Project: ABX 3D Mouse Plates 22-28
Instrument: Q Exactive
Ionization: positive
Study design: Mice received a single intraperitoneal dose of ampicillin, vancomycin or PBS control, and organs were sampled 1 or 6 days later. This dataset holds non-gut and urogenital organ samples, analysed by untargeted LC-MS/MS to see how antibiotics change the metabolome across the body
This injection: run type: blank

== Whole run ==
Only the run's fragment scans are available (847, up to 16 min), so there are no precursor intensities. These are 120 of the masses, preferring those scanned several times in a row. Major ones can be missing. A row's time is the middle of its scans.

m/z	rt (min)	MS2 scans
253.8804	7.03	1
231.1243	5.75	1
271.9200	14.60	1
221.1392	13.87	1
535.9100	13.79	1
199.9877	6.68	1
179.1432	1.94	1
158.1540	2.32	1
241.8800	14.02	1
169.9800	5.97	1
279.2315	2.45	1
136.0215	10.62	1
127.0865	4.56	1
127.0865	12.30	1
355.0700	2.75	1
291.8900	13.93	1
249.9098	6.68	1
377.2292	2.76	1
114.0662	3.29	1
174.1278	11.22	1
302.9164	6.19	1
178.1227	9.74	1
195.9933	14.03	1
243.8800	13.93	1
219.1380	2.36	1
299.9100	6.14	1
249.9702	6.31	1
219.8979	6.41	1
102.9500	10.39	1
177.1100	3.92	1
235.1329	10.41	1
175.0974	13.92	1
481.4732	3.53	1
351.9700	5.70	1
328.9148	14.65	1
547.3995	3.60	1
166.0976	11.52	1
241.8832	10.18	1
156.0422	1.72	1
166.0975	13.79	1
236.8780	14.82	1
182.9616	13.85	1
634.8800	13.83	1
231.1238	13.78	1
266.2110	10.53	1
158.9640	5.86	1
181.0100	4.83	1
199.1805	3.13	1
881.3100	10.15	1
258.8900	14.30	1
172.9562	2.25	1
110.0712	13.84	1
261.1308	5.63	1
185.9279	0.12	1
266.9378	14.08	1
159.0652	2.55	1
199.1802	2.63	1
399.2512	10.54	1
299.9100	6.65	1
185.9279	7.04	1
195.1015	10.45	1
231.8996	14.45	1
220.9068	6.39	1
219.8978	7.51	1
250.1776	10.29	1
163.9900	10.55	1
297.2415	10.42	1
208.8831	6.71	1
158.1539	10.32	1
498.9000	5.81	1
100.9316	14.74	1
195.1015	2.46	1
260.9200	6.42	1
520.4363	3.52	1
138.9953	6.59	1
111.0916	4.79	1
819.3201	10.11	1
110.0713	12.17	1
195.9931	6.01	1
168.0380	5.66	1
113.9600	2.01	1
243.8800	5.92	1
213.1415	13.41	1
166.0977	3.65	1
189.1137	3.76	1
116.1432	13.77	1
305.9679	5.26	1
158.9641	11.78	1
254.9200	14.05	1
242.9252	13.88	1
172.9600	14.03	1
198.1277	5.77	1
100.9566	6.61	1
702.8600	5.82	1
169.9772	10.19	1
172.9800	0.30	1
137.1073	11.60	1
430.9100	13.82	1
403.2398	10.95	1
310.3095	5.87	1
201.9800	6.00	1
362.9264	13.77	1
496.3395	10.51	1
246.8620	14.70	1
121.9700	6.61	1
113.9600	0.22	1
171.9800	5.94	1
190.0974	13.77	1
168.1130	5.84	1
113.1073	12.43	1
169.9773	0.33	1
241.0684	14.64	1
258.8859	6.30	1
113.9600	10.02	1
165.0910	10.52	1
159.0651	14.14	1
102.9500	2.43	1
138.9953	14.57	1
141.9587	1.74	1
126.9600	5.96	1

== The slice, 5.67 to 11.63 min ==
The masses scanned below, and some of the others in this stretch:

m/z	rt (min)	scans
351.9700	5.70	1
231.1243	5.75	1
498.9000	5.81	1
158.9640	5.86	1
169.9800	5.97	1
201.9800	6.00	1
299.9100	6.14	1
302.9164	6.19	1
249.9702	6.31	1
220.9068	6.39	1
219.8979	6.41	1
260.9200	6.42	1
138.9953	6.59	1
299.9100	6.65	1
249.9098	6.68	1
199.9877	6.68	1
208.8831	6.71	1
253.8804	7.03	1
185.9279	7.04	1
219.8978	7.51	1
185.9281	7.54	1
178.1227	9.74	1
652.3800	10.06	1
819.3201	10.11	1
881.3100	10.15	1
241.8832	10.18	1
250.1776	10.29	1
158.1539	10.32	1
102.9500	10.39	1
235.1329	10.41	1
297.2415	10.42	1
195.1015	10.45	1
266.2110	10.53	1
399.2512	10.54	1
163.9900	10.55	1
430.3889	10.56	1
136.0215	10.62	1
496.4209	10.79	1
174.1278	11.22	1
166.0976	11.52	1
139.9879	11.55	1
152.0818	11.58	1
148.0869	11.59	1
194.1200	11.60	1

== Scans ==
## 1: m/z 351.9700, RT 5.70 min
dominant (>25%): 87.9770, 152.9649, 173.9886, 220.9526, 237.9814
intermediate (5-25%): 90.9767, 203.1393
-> Reads as inorganic or metal-containing ion. Estimated probability 0.80.

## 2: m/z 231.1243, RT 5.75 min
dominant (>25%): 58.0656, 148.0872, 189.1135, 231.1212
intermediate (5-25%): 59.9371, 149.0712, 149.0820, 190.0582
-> Mass differences fit C2H2O to 189.1135. Ranked ion formulas (unconfirmed): C12H15N4O+ 0.85. The first would be C12H14N4O as [M+H]+. If C12H15N4O+: assigned product ions: 189.1135 C10H13N4+, 149.0820 C7H9N4+, 149.0712 C8H9N2O+, 148.0872 C8H10N3+, 58.0656 C3H8N+. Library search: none.

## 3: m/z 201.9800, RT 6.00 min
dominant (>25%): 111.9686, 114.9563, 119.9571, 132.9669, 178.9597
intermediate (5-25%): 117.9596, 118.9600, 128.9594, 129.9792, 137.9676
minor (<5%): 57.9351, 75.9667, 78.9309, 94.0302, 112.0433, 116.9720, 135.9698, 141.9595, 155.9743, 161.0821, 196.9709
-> Reads as inorganic or metal-containing ion. Estimated probability 0.80.

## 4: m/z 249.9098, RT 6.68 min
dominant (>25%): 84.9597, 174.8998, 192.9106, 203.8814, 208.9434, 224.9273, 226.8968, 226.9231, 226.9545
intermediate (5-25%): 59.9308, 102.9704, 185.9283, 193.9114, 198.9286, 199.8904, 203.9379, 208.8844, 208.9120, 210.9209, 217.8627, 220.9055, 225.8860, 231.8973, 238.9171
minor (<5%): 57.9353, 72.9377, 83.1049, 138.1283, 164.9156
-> Reads as inorganic or metal-containing ion. Estimated probability 0.80.

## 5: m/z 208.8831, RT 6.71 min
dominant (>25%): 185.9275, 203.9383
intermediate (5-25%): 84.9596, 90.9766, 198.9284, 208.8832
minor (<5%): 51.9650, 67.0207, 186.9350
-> Reads as inorganic or metal-containing ion. Estimated probability 0.80.

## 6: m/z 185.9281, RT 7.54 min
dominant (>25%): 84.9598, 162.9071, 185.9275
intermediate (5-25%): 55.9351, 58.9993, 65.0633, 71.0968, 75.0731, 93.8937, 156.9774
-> Reads as inorganic or metal-containing ion. Estimated probability 0.65.

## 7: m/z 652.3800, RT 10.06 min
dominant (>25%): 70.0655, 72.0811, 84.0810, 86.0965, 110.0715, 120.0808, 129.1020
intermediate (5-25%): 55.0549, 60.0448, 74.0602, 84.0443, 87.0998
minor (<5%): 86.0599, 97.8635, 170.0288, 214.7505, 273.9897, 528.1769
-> No formula scored well. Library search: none.

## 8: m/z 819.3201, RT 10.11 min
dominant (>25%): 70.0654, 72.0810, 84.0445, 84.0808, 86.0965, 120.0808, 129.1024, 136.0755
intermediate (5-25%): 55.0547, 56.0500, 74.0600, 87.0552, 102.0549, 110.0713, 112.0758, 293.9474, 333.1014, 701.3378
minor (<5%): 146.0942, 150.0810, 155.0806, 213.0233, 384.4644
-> No formula scored well. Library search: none.

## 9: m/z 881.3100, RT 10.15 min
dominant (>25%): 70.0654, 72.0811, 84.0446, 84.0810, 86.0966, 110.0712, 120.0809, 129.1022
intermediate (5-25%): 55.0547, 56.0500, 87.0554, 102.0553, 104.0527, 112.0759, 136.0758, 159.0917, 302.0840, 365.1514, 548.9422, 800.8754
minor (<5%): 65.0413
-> No formula scored well. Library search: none.

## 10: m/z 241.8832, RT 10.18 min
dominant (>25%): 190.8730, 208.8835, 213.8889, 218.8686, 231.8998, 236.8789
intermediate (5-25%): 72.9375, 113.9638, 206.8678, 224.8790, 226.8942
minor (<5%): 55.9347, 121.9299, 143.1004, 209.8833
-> Reads as inorganic or metal-containing ion. Estimated probability 0.80.

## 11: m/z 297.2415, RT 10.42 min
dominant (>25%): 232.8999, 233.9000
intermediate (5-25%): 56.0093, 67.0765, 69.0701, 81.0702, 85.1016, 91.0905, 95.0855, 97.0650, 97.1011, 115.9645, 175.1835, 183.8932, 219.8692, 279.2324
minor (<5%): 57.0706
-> Ion formula probably C18H33O3+. Some main peaks are unassigned, so the spectrum may be mixed.

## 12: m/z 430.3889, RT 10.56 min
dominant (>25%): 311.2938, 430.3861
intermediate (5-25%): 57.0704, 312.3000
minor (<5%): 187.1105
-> Ion formula probably C25H52NO4+. Estimated probability 0.87.
Candidates for C25H52NO4 [M]+, with the chance of each: bis(2-hydroxyethyl)-methyl-(2-octadecanoyloxyethyl)azanium, CCCCCCCCCCCCCCCCCC(=O)OCC[N+](C)(CCO)CCO (0.27); other (0.73)
Peaks: m/z 430.3861 precursor; m/z 311.2938 C20H39O2+; m/z 57.0704 C4H9+

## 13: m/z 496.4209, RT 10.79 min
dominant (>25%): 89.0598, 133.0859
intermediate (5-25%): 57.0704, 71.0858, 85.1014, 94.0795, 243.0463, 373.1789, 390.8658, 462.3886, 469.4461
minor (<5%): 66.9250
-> [M+NH4]+ of C26H54O7; a weak lead is 3,6,9,12,15,18-Hexaoxadotriacontan-1-ol, CCCCCCCCCCCCCCOCCOCCOCCOCCOCCOCCO or something close to it. Estimated probability 0.52. Likely class: Organooxygen compounds.
Candidates for C26H54O7 [M+NH4]+, with the chance of each: 3,6,9,12,15,18-Hexaoxadotriacontan-1-ol, CCCCCCCCCCCCCCOCCOCCOCCOCCOCCOCCO (0.34); other (0.66)
Peaks: m/z 85.1014 C6H13+; m/z 71.0858 C5H11+; m/z 57.0704 C4H9+

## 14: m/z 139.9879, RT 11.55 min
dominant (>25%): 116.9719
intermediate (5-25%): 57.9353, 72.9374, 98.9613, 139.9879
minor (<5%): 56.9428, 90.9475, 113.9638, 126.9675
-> Reads as inorganic or metal-containing ion. Estimated probability 0.80.

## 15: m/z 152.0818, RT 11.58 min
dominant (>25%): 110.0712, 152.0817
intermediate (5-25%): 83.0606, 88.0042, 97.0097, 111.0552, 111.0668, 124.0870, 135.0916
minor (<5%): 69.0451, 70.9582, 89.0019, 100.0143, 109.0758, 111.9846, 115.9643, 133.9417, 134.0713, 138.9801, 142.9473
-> Ion formula probably C7H10N3O+. Estimated probability 0.75.
Peaks: m/z 152.0817 precursor; m/z 134.0713 C7H8N3+ (loss of H2O); m/z 124.0870 C6H10N3+ (loss of CO); m/z 111.0552 C5H7N2O+ (loss of C2H3N); m/z 110.0712 C5H8N3+ (loss of C2H2O); m/z 109.0758 C6H9N2+ (loss of HNCO); m/z 83.0606 C4H7N2+ (loss of C3H3NO); m/z 69.0451 C3H5N2+ (loss of C4H5NO)

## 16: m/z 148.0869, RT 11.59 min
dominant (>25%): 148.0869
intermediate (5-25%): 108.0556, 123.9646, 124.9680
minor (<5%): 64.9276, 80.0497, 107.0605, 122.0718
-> Ion formula probably C8H10N3+.

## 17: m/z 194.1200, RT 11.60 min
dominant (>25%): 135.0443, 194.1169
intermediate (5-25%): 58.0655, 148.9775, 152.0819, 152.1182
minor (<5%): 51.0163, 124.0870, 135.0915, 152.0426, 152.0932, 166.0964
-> C11H16NO2+; most likely C11H15NO2 as [M+H]+. No structure assigned. Estimated probability 0.86.
Peaks: m/z 194.1169 precursor; m/z 135.0443 C8H7O2+ (loss of C3H9N); m/z 58.0655 C3H8N+

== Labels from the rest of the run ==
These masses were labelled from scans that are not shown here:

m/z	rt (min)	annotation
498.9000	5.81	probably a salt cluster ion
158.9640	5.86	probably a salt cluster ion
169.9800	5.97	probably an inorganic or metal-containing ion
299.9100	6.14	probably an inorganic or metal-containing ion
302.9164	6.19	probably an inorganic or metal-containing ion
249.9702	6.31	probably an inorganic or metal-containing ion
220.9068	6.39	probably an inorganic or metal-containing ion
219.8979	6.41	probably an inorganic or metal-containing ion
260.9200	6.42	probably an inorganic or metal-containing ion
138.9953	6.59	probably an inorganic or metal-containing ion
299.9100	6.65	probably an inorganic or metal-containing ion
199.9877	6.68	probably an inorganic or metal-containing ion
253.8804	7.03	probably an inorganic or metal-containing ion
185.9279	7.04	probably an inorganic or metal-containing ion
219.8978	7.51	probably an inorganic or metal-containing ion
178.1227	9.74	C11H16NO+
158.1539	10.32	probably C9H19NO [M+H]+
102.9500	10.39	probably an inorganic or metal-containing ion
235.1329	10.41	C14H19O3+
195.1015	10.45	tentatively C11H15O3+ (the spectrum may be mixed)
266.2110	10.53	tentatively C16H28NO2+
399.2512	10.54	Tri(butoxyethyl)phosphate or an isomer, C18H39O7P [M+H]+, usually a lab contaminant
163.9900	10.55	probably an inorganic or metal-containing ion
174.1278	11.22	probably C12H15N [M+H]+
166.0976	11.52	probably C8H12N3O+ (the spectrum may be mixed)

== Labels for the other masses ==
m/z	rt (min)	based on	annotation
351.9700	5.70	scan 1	probably an inorganic or metal-containing ion
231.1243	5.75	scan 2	no label
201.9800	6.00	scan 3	probably an inorganic or metal-containing ion
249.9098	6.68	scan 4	probably an inorganic or metal-containing ion
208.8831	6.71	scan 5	probably an inorganic or metal-containing ion
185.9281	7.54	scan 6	probably an inorganic or metal-containing ion
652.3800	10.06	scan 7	no label
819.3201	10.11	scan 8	no label
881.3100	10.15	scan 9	no label
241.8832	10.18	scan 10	probably an inorganic or metal-containing ion
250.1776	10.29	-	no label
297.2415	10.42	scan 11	tentatively C18H33O3+ (the spectrum may be mixed)
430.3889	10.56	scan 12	tentatively C25H52NO4+
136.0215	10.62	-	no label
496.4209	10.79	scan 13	tentatively 3,6,9,12,15,18-Hexaoxadotriacontan-1-ol or an isomer, C26H54O7 [M+NH4]+, usually a lab contaminant
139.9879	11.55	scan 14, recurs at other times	probably an inorganic or metal-containing ion (perhaps background, or a peak's tail)
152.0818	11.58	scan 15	tentatively C7H10N3O+
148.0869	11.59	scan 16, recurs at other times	tentatively C8H10N3+ (perhaps background, or a peak's tail)
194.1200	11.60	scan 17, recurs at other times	probably C11H15NO2 [M+H]+ (perhaps background, or a peak's tail)